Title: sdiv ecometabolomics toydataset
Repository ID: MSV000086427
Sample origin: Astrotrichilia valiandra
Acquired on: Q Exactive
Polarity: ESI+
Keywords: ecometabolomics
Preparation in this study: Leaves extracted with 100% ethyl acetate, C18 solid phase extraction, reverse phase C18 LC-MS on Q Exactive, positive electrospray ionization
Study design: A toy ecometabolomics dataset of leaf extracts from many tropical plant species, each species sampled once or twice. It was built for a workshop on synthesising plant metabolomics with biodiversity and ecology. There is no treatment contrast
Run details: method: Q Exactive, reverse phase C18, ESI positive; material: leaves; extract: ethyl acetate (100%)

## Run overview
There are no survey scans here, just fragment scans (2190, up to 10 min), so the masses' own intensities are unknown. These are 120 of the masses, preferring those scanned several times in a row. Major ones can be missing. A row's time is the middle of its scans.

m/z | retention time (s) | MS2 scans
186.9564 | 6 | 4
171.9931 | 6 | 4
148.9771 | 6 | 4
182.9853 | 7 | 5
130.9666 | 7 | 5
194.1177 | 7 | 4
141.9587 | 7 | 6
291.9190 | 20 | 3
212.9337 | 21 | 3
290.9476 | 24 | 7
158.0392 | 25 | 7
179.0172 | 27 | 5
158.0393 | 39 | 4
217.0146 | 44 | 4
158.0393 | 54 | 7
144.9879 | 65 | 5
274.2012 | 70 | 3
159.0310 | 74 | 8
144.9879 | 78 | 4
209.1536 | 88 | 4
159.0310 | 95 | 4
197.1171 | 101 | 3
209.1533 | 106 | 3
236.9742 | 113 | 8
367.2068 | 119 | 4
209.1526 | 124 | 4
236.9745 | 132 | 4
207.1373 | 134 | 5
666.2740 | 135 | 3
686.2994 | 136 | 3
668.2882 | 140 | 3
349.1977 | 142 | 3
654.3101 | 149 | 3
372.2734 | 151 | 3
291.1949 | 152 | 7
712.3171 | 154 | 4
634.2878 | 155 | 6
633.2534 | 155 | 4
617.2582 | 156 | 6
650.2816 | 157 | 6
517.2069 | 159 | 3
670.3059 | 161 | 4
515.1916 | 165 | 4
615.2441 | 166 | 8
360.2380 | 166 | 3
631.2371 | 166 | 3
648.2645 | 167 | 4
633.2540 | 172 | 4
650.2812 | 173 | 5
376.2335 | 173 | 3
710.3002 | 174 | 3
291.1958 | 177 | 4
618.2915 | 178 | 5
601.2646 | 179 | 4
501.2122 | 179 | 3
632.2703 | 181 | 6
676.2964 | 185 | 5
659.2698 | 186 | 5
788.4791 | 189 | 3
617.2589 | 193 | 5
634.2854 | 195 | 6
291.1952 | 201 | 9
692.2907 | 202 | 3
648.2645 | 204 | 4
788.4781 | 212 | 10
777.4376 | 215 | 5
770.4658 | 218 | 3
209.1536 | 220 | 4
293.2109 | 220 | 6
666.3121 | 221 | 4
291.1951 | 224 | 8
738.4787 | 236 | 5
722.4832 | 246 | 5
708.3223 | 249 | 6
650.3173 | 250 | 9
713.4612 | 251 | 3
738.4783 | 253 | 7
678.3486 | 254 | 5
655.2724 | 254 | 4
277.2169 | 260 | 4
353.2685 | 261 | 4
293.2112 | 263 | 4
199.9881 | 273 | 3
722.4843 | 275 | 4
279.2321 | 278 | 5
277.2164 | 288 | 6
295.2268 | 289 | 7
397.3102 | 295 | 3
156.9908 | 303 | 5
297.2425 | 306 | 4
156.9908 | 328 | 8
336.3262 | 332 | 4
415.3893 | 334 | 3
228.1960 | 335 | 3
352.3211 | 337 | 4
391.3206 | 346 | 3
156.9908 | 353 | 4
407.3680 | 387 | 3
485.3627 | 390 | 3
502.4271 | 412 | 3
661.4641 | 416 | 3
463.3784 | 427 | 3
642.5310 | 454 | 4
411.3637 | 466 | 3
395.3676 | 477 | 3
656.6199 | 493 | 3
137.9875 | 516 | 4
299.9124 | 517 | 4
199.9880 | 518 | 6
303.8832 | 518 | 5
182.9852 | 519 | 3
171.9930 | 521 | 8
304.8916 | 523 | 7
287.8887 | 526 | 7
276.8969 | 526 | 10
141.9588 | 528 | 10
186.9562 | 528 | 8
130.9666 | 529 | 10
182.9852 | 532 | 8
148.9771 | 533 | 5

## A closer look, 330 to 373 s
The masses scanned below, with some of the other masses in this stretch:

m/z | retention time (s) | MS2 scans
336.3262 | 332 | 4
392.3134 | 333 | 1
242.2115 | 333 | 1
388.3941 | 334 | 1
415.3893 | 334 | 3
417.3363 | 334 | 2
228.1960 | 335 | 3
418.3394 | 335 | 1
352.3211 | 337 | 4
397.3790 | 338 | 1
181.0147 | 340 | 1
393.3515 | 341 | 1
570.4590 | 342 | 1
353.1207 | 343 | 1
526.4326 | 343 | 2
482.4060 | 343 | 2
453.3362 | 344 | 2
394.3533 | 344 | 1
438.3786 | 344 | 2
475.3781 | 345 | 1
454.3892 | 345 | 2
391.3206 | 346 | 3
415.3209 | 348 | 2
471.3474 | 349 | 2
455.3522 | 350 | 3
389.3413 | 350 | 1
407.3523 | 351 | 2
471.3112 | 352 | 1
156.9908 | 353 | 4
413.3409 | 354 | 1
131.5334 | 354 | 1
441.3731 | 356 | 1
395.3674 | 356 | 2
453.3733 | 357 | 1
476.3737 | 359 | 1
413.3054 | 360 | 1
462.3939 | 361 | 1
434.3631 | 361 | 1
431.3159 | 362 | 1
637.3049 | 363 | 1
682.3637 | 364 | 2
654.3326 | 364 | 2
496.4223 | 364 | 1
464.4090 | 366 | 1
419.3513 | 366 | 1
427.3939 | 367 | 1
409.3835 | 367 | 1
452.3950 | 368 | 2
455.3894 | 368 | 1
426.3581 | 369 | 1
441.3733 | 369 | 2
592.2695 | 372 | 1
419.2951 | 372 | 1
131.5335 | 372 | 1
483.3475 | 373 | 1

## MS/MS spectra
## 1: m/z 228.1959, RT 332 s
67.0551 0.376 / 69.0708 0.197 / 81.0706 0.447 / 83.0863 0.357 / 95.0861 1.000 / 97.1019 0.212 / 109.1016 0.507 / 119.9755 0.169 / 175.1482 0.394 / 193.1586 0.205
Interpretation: The ion is C13H26NO2+. (p = 1.00). Likely class: Fatty Acyls.
Annotated peaks:
193.1586: C13H21O+ (loss of H2O + NH3)
175.1482: C13H19+ (loss of 2 H2O + NH3)
109.1016: C8H13+
97.1019: C7H13+
95.0861: C7H11+
83.0863: C6H11+
81.0706: C6H9+
69.0708: C5H9+
67.0551: C5H7+

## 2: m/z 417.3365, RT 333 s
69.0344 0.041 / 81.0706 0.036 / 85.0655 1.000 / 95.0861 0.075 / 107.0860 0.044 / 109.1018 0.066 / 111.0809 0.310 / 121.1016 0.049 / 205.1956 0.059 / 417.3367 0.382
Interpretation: The ion is C27H45O3+. (p = 1.00).
Annotated peaks:
417.3367: C27H45O3+ (precursor)
205.1956: C15H25+
121.1016: C9H13+
111.0809: C7H11O+
109.1018: C8H13+
107.0860: C8H11+
95.0861: C7H11+
85.0655: C5H9O+
69.0344: C4H5O+

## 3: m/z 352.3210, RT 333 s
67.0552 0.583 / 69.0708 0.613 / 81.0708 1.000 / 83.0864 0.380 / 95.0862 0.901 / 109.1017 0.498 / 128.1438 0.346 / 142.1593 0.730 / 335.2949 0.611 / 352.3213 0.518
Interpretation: The ion is C22H42NO2+. (p = 0.93).
Annotated peaks:
352.3213: C22H42NO2+ (precursor)
335.2949: C22H39O2+ (loss of NH3)
142.1593: C9H20N+
128.1438: C8H18N+
109.1017: C8H13+
95.0862: C7H11+
83.0864: C6H11+
81.0708: C6H9+
69.0708: C5H9+
67.0552: C5H7+

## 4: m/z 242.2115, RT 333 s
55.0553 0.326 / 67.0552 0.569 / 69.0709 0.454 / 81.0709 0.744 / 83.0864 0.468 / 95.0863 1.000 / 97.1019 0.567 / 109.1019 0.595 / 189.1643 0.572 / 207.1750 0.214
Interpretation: The ion is C14H28NO2+. (p = 1.00).
Annotated peaks:
207.1750: C14H23O+ (loss of H2O + NH3)
189.1643: C14H21+ (loss of 2 H2O + NH3)
109.1019: C8H13+
97.1019: C7H13+
95.0863: C7H11+
83.0864: C6H11+
81.0709: C6H9+
69.0709: C5H9+
67.0552: C5H7+
55.0553: C4H7+

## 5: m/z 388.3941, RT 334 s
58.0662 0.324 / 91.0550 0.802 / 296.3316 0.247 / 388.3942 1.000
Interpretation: [M]+ of C27H50N: N-Benzyldimethylstearyl ammonium, CCCCCCCCCCCCCCCCCC[N+](C)(C)Cc1ccccc1, or an isomer much like it. (p = 0.97). Likely class: Benzene and substituted derivatives.
Annotated peaks:
388.3942: C27H50N+ (precursor)
296.3316: C20H42N+ (loss of C7H8)
91.0550: C7H7+
58.0662: C3H8N+

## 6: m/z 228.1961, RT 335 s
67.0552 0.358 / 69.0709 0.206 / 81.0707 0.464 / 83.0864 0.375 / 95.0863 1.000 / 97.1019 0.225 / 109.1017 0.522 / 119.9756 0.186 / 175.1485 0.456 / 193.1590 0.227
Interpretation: The ion is C13H26NO2+. (p = 1.00).
Annotated peaks:
193.1590: C13H21O+ (loss of H2O + NH3)
175.1485: C13H19+ (loss of 2 H2O + NH3)
109.1017: C8H13+
97.1019: C7H13+
95.0863: C7H11+
83.0864: C6H11+
81.0707: C6H9+
69.0709: C5H9+
67.0552: C5H7+

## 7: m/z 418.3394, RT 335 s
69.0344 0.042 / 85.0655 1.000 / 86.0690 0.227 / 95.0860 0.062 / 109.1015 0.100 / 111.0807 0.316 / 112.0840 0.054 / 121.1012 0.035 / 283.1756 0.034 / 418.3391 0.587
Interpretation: The ion is C27H45O3+. The selected precursor is its M+1 isotope peak. (p = 0.92)

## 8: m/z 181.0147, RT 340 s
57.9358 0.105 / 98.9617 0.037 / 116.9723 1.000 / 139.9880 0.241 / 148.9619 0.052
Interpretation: Reads as inorganic or metal-containing ion. (p = 0.80)

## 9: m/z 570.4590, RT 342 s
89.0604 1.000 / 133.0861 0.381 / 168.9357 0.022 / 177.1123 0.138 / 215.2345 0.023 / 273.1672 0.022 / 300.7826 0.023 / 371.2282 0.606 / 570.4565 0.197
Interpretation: Ion C29H64NO9+, likely [M+NH4]+ of C29H60O9; structure open. (p = 0.94). Likely class: Organooxygen compounds.
Structure candidates for C29H60O9 [M+NH4]+, most likely first:
CCCCCCCCCCCC(C)OCCOCCOCCOCCOCCOCCOCCOCCO: 0.26
CCCCCCCCCCCCCOCCOCCOCCOCCOCCOCCOCCOCCO: 0.14
CCCCCCCCCCC(CC)OCCOCCOCCOCCOCCOCCOCCOCCO (in silico): 0.04
CCCCCCC(CCCCCC)OCCOCCOCCOCCOCCOCCOCCOCCO (in silico): 0.03
none of these: 0.53
Annotated peaks:
570.4565: C29H64NO9+ (precursor)
371.2282: C16H35O9+
177.1123: C8H17O4+
133.0861: C6H13O3+
89.0604: C4H9O2+

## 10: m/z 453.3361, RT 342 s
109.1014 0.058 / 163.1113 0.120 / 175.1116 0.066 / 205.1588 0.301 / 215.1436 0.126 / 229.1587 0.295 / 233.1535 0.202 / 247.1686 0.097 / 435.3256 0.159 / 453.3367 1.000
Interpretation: The ion is C30H45O3+. (p = 0.92).
Annotated peaks:
453.3367: C30H45O3+ (precursor)
435.3256: C30H43O2+ (loss of H2O)
233.1535: C15H21O2+
229.1587: C16H21O+
215.1436: C15H19O+
205.1588: C14H21O+
175.1116: C12H15O+
163.1113: C11H15O+
109.1014: C8H13+

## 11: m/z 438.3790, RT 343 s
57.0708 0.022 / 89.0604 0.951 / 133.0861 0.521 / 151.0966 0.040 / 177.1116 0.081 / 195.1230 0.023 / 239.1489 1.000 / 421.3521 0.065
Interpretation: Ion C23H52NO6+, likely [M+NH4]+ of C23H48O6; structure open. (p = 0.95). Likely class: Organooxygen compounds.
Structure candidates for C23H48O6 [M+NH4]+, most likely first:
2-[2-[2-[2-(2-tridecoxyethoxy)ethoxy]ethoxy]ethoxy]ethanol, CCCCCCCCCCCCCOCCOCCOCCOCCOCCO: 0.22
CCCCCCCCCCCC(C)OCCOCCOCCOCCOCCO (in silico): 0.05
none of these: 0.73
Annotated peaks:
421.3521: C23H49O6+ (loss of NH3)
239.1489: C10H23O6+

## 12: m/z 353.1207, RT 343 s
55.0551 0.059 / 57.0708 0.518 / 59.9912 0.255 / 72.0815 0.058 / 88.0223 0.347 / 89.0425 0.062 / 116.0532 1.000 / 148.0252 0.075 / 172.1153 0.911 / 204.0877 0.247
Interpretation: Low-mass fragments fit 72.0815 C4H10N+, 55.0551 C4H7+. Formula: undetermined. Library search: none.

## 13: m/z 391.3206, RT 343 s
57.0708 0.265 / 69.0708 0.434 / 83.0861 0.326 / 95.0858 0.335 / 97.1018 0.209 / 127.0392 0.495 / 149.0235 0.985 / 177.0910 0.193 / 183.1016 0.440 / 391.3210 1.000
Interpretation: The ion is C25H43O3+. (p = 0.92).
Annotated peaks:
391.3210: C25H43O3+ (precursor)
183.1016: C10H15O3+
177.0910: C11H13O2+
127.0392: C6H7O3+
97.1018: C7H13+
95.0858: C7H11+
83.0861: C6H11+
69.0708: C5H9+
57.0708: C4H9+

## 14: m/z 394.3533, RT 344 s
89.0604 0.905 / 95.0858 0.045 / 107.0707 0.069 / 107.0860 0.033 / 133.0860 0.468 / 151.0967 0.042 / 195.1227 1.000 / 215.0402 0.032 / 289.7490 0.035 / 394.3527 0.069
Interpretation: Ion C21H48NO5+, likely [M+NH4]+ of C21H44O5; structure open. (p = 0.97). Likely class: Organooxygen compounds.
Structure candidates for C21H44O5 [M+NH4]+, most likely first:
2-[2-[2-(2-tridecoxyethoxy)ethoxy]ethoxy]ethanol, CCCCCCCCCCCCCOCCOCCOCCOCCO: 0.09
2-[2-[2-(2-tridecan-7-yloxyethoxy)ethoxy]ethoxy]ethanol, CCCCCCC(CCCCCC)OCCOCCOCCOCCO: 0.06
CCCCCCCCCCCC(C)OCCOCCOCCOCCO (in silico): 0.04
none of these: 0.81
Annotated peaks:
394.3527: C21H48NO5+ (precursor)
195.1227: C8H19O5+
151.0967: C6H15O4+
107.0707: C4H11O3+
95.0858: C7H11+

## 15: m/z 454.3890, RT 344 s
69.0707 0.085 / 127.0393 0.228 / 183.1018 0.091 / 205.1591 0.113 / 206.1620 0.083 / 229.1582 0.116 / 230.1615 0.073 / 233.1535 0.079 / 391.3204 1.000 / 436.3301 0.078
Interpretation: Ion C27H52NO4+, likely [M+NH4]+ of C27H48O4; structure open. (p = 0.82).
Annotated peaks:
391.3204: C25H43O3+
233.1535: C15H21O2+
205.1591: C14H21O+
183.1018: C10H15O3+
127.0393: C6H7O3+
69.0707: C5H9+

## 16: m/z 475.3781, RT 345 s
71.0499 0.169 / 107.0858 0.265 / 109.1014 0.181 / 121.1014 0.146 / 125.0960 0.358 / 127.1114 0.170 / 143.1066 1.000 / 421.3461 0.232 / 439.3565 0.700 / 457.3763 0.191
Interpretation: The ion is C30H51O4+. (p = 1.00). Likely class: Prenol lipids.
Annotated peaks:
421.3461: C30H45O+ (loss of 3 H2O)
143.1066: C8H15O2+
127.1114: C8H15O+
125.0960: C8H13O+
121.1014: C9H13+
109.1014: C8H13+
107.0858: C8H11+
71.0499: C4H7O+

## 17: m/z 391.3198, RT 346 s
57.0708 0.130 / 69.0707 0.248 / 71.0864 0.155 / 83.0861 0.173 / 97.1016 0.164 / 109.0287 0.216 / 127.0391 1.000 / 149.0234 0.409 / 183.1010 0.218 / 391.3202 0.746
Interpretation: The ion is C25H43O3+. (p = 0.92).
Annotated peaks:
391.3202: C25H43O3+ (precursor)
127.0391: C6H7O3+
109.0287: C6H5O2+
97.1016: C7H13+
83.0861: C6H11+
71.0864: C5H11+
69.0707: C5H9+
57.0708: C4H9+

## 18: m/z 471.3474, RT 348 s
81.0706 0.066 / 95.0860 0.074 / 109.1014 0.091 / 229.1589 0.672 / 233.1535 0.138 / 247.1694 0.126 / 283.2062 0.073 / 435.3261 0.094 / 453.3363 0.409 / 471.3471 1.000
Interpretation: The ion is C30H47O4+. (p = 1.00).
Annotated peaks:
471.3471: C30H47O4+ (precursor)
453.3363: C30H45O3+ (loss of H2O)
435.3261: C30H43O2+ (loss of 2 H2O)
283.2062: C20H27O+
247.1694: C16H23O2+
233.1535: C15H21O2+
229.1589: C16H21O+
109.1014: C8H13+
95.0860: C7H11+
81.0706: C6H9+

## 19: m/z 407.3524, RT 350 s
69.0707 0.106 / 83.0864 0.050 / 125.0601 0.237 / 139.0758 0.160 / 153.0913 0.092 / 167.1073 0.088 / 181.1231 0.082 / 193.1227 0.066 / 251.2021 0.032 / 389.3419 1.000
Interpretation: The ion is C26H47O3+. (p = 0.99).
Annotated peaks:
389.3419: C26H45O2+ (loss of H2O)
193.1227: C12H17O2+
181.1231: C11H17O2+
167.1073: C10H15O2+
153.0913: C9H13O2+
139.0758: C8H11O2+
125.0601: C7H9O2+
83.0864: C6H11+
69.0707: C5H9+

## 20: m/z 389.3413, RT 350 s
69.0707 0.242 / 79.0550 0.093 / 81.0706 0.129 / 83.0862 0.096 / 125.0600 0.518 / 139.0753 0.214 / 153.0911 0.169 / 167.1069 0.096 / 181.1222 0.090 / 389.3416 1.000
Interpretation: The ion is C26H45O2+. This ion alone may not settle the call. (p = 0.97).
Annotated peaks:
389.3416: C26H45O2+ (precursor)
181.1222: C11H17O2+
167.1069: C10H15O2+
153.0911: C9H13O2+
139.0753: C8H11O2+
125.0600: C7H9O2+
83.0862: C6H11+
81.0706: C6H9+
79.0550: C6H7+
69.0707: C5H9+

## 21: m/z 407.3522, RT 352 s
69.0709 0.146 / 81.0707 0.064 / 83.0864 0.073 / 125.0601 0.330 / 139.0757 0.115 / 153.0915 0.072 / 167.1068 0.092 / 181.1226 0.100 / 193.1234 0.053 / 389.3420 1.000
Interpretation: The ion is C26H47O3+. (p = 0.99).
Annotated peaks:
389.3420: C26H45O2+ (loss of H2O)
193.1234: C12H17O2+
181.1226: C11H17O2+
167.1068: C10H15O2+
153.0915: C9H13O2+
139.0757: C8H11O2+
125.0601: C7H9O2+
83.0864: C6H11+
81.0707: C6H9+
69.0709: C5H9+

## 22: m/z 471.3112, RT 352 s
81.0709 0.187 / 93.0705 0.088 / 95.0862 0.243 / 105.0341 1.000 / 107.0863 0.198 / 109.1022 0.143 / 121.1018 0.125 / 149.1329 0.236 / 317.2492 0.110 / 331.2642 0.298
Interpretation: Candidate ion formulas, none certain: C29H43O5+, score 0.88. Assuming C29H43O5+: assigned product ions: 331.2642 C22H35O2+, 317.2492 C21H33O2+, 149.1329 C11H17+, 121.1018 C9H13+, 109.1022 C8H13+, 107.0863 C8H11+, 105.0341 C7H5O+, 95.0862 C7H11+, 93.0705 C7H9+, 81.0709 C6H9+. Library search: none.

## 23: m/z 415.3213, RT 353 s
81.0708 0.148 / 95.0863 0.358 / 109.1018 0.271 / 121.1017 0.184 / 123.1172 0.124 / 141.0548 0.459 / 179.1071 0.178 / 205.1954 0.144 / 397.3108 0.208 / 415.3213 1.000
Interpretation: The ion is C27H43O3+. (p = 1.00).
Annotated peaks:
415.3213: C27H43O3+ (precursor)
397.3108: C27H41O2+ (loss of H2O)
205.1954: C15H25+
179.1071: C11H15O2+
141.0548: C7H9O3+
123.1172: C9H15+
121.1017: C9H13+
109.1018: C8H13+
95.0863: C7H11+
81.0708: C6H9+

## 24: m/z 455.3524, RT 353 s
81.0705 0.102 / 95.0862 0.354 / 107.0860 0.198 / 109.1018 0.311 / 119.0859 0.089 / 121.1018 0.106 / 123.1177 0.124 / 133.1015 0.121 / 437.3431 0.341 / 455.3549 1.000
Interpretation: The ion is C30H47O3+. (p = 0.99). Likely class: Prenol lipids.
Annotated peaks:
455.3549: C30H47O3+ (precursor)
437.3431: C30H45O2+ (loss of H2O)
133.1015: C10H13+
123.1177: C9H15+
121.1018: C9H13+
119.0859: C9H11+
109.1018: C8H13+
107.0860: C8H11+
95.0862: C7H11+
81.0705: C6H9+

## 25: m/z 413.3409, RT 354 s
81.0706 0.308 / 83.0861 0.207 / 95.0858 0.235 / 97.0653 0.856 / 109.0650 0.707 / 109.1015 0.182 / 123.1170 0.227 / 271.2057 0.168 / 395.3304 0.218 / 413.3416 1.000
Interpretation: The ion is C28H45O2+. (p = 1.00). Likely class: Steroids and steroid derivatives.
Annotated peaks:
413.3416: C28H45O2+ (precursor)
395.3304: C28H43O+ (loss of H2O)
271.2057: C19H27O+
123.1170: C9H15+
109.1015: C8H13+
109.0650: C7H9O+
97.0653: C6H9O+
95.0858: C7H11+
83.0861: C6H11+
81.0706: C6H9+

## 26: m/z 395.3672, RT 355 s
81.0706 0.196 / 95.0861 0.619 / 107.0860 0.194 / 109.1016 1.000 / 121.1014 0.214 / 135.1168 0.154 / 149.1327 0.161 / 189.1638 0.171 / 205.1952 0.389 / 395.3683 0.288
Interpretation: The ion is C29H47+. (p = 0.99).
Annotated peaks:
395.3683: C29H47+ (precursor)
205.1952: C15H25+
189.1638: C14H21+
149.1327: C11H17+
135.1168: C10H15+
121.1014: C9H13+
109.1016: C8H13+
107.0860: C8H11+
95.0861: C7H11+
81.0706: C6H9+

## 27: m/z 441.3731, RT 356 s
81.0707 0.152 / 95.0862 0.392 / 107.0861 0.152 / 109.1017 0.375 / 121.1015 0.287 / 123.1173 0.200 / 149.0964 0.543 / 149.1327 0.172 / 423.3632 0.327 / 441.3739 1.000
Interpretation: Ion C30H49O2+, likely [M+H]+ of C30H48O2; structure open. (p = 0.79). Likely class: Prenol lipids.
Structure candidates for C30H48O2 [M+H]+, most likely first:
allobetulone, CC1(C)CCC23CCC4(C)C(CCC5C6(C)CCC(=O)C(C)(C)C6CCC54C)C2C1OC3: 0.08
Canophyllal, CC1C(=O)CCC2C1(C)CCC1C2(C)CCC2(C)C3CC(C)(C)CCC3(C=O)CCC12C: 0.06
none of these: 0.86
Annotated peaks:
441.3739: C30H49O2+ (precursor)
423.3632: C30H47O+ (loss of H2O)
149.1327: C11H17+
149.0964: C10H13O+
123.1173: C9H15+
121.1015: C9H13+
109.1017: C8H13+
107.0861: C8H11+
95.0862: C7H11+
81.0707: C6H9+

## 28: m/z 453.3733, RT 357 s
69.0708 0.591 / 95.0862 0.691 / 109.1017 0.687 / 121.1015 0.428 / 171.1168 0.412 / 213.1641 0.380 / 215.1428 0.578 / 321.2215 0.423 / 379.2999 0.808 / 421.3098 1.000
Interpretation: Ion formula probably C31H49O2+. (p = 0.87).
Annotated peaks:
379.2999: C27H39O+ (loss of C4H10O)
215.1428: C15H19O+
213.1641: C16H21+
171.1168: C13H15+
121.1015: C9H13+
109.1017: C8H13+
95.0862: C7H11+
69.0708: C5H9+

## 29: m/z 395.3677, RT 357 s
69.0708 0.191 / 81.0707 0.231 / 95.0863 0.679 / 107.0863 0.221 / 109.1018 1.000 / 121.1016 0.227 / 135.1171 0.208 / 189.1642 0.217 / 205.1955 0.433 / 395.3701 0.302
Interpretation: The ion is C29H47+. (p = 0.99).
Annotated peaks:
395.3701: C29H47+ (precursor)
205.1955: C15H25+
189.1642: C14H21+
135.1171: C10H15+
121.1016: C9H13+
109.1018: C8H13+
107.0863: C8H11+
95.0863: C7H11+
81.0707: C6H9+
69.0708: C5H9+

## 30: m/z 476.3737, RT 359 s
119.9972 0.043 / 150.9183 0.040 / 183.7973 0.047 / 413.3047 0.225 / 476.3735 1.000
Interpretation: Ion formula probably C29H50NO4+. (p = 0.59).
Annotated peaks:
476.3735: C29H50NO4+ (precursor)
413.3047: C27H41O3+

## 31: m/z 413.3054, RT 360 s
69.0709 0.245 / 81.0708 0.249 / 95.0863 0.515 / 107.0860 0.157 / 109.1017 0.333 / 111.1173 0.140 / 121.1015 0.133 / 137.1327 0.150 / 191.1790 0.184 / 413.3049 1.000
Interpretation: The ion is C27H41O3+. (p = 1.00).
Annotated peaks:
413.3049: C27H41O3+ (precursor)
137.1327: C10H17+
121.1015: C9H13+
111.1173: C8H15+
109.1017: C8H13+
107.0860: C8H11+
95.0863: C7H11+
81.0708: C6H9+
69.0709: C5H9+

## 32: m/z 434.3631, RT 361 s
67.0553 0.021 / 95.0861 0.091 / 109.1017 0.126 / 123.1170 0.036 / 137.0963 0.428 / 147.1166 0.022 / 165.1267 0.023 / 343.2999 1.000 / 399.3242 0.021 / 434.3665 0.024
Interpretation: Ion C27H48NO3+, likely [M+NH4]+ of C27H44O3; structure open. (p = 0.74).
Annotated peaks:
434.3665: C27H48NO3+ (precursor)
343.2999: C24H39O+ (loss of C3H9NO2)
137.0963: C9H13O+
109.1017: C8H13+
95.0861: C7H11+

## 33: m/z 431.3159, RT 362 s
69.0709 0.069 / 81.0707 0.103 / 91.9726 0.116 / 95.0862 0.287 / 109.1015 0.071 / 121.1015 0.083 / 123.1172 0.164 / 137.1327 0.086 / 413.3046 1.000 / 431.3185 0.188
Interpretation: The ion is C27H43O4+. (p = 0.97).
Annotated peaks:
431.3185: C27H43O4+ (precursor)
413.3046: C27H41O3+ (loss of H2O)
137.1327: C10H17+
123.1172: C9H15+
121.1015: C9H13+
109.1015: C8H13+
95.0862: C7H11+
81.0707: C6H9+
69.0709: C5H9+

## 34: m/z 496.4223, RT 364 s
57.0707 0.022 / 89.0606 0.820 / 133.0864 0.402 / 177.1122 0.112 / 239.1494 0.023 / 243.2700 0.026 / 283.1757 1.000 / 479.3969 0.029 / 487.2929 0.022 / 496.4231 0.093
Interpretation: Ion C26H58NO7+, likely [M+NH4]+ of C26H54O7; structure open. (p = 0.91). Likely class: Organooxygen compounds.
Annotated peaks:
496.4231: C26H58NO7+ (precursor)
283.1757: C12H27O7+

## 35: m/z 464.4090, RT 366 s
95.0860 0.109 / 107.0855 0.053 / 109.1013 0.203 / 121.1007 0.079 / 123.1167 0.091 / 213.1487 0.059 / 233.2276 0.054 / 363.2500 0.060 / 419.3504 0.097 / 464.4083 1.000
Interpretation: Low-mass fragments fit 123.1167 C9H15+, 109.1013 C8H13+, 107.0855 C8H11+, 95.0860 C7H11+. Formula: undetermined. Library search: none.

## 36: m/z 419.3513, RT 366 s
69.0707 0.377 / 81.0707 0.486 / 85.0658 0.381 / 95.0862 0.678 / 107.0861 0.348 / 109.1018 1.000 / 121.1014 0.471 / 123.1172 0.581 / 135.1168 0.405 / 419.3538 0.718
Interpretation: The ion is C27H47O3+. (p = 0.96). Likely class: Prenol lipids. A better scan would help confirm this.
Annotated peaks:
419.3538: C27H47O3+ (precursor)
135.1168: C10H15+
123.1172: C9H15+
121.1014: C9H13+
109.1018: C8H13+
107.0861: C8H11+
95.0862: C7H11+
85.0658: C5H9O+
81.0707: C6H9+
69.0707: C5H9+

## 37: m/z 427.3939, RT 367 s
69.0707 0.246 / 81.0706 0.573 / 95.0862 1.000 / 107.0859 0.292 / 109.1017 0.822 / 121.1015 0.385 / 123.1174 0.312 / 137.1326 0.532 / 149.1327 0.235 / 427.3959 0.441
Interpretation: Ion C30H51O+, likely [M+H]+ of C30H50O; structure open. (p = 0.95). Likely class: Prenol lipids.
Structure candidates for C30H50O [M+H]+, most likely first:
Friedelin, CC1C(=O)CCC2C1(C)CCC1C2(C)CCC2(C)C3CC(C)(C)CCC3(C)CCC12C: 0.29
Germanicol, CC1(C)C=C2C3CCC4C5(C)CCC(O)C(C)(C)C5CCC4(C)C3(C)CCC2(C)CC1: 0.08
CC1C(=O)CCC2C1(C)CCC1(C)C3(C)CCC4(C)CCC(C)(C)CC4C3CCC21C: 0.05
CC1CC(C)(C)CC2C1CCC1(C)C3CCC4(C)C(C)C(=O)CCC4C3(C)CCC21C: 0.03
none of these: 0.55
Annotated peaks:
427.3959: C30H51O+ (precursor)
149.1327: C11H17+
137.1326: C10H17+
123.1174: C9H15+
121.1015: C9H13+
109.1017: C8H13+
107.0859: C8H11+
95.0862: C7H11+
81.0706: C6H9+
69.0707: C5H9+

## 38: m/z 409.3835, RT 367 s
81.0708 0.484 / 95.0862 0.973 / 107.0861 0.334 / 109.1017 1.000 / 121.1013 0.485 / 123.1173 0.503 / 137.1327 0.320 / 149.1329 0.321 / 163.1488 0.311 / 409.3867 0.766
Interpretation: Elutes with scan 37, and the two masses fit one molecule, C30H50O, as [M+H]+ there and [M+H-H2O]+ here. So this ion is probably C30H49+.
Annotated peaks:
409.3867: C30H49+ (precursor)
163.1488: C12H19+
149.1329: C11H17+
137.1327: C10H17+
123.1173: C9H15+
121.1013: C9H13+
109.1017: C8H13+
107.0861: C8H11+
95.0862: C7H11+
81.0708: C6H9+

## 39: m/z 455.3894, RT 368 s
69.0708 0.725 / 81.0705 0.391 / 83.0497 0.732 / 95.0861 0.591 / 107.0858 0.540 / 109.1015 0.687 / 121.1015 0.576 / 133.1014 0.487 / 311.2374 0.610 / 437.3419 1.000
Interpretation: Ion formula probably C31H51O2+. (p = 0.70).
Annotated peaks:
311.2374: C22H31O+
133.1014: C10H13+
121.1015: C9H13+
109.1015: C8H13+
107.0858: C8H11+
95.0861: C7H11+
83.0497: C5H7O+
81.0705: C6H9+
69.0708: C5H9+

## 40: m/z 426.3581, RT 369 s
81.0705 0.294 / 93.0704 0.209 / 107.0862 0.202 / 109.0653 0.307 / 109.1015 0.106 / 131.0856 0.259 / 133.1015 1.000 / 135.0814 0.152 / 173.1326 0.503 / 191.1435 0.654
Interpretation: Ion formula probably C25H48NO4+. (p = 0.77).
Annotated peaks:
191.1435: C13H19O+
173.1326: C13H17+
135.0814: C9H11O+
133.1015: C10H13+
131.0856: C10H11+
109.1015: C8H13+
109.0653: C7H9O+
107.0862: C8H11+
93.0704: C7H9+
81.0705: C6H9+

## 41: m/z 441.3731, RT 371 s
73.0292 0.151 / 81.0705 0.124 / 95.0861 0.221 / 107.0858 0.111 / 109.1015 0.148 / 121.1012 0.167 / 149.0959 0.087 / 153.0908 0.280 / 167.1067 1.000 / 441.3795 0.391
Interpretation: The ion is C30H49O2+. (p = 1.00). Likely class: Prenol lipids.
Annotated peaks:
167.1067: C10H15O2+
153.0908: C9H13O2+
149.0959: C10H13O+
121.1012: C9H13+
109.1015: C8H13+
107.0858: C8H11+
95.0861: C7H11+
81.0705: C6H9+
73.0292: C3H5O2+

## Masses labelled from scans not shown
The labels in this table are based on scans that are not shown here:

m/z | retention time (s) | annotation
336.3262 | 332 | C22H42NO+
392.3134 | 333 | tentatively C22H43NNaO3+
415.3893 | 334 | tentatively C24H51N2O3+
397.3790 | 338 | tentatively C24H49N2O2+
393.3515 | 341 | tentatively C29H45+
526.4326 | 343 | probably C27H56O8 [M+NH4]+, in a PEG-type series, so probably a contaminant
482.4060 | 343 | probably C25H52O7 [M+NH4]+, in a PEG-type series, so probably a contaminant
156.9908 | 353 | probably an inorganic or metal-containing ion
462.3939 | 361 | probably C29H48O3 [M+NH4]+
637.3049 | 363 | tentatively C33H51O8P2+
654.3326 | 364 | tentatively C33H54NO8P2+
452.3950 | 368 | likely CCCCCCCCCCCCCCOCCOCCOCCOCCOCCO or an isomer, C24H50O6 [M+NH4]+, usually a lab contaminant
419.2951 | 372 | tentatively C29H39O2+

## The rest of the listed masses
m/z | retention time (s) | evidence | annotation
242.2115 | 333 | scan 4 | C14H28NO2+
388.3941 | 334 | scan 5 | N-Benzyldimethylstearyl ammonium or an isomer, C27H50N [M]+, usually a lab contaminant
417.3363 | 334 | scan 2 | C27H45O3+
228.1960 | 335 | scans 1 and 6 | C13H26NO2+
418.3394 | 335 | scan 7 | perhaps an isotope peak of C27H45O3+
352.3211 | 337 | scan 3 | C22H42NO2+
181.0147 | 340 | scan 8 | probably an inorganic or metal-containing ion
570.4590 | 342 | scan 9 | probably C29H60O9 [M+NH4]+, in a PEG-type series, so probably a contaminant
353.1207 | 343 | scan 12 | unknown
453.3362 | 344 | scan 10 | C30H45O3+
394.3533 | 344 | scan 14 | probably C21H44O5 [M+NH4]+, in a PEG-type series, so probably a contaminant
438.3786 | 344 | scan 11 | probably C23H48O6 [M+NH4]+, in a PEG-type series, so probably a contaminant
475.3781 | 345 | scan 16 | C30H51O4+
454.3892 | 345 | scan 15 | probably C27H48O4 [M+NH4]+
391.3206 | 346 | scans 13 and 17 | C25H43O3+
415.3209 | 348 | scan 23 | C27H43O3+
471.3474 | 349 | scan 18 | C30H47O4+
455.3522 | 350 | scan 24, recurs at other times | C30H47O3+ (perhaps background, or a peak's tail)
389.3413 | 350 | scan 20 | probably C26H45O2+
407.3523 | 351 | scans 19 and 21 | C26H47O3+
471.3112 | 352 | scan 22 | unknown
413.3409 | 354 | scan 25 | C28H45O2+
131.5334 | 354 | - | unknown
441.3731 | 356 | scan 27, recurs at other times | probably C30H48O2 [M+H]+ (perhaps background, or a peak's tail)
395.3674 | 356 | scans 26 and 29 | C29H47+
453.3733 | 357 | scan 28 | tentatively C31H49O2+
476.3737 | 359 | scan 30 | tentatively C29H50NO4+
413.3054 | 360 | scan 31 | C27H41O3+
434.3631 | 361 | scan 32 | probably C27H44O3 [M+NH4]+
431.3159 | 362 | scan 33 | C27H43O4+
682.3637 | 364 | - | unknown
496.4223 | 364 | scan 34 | probably C26H54O7 [M+NH4]+
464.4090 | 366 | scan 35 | unknown
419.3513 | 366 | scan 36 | probably C27H47O3+
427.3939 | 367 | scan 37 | probably C30H50O [M+H]+
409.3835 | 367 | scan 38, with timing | probably [M+H-H2O]+ of the molecule that gives 427.3939 (C30H50O)
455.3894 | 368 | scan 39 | tentatively C31H51O2+
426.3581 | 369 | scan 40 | tentatively C25H48NO4+
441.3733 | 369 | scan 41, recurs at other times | C30H49O2+ (perhaps background, or a peak's tail)
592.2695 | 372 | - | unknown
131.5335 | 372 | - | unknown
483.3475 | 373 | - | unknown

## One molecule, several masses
- At 367 s, 2 masses probably come from one molecule, C30H50O: 427.3939 [M+H]+ and 409.3835 [M+H-H2O]+.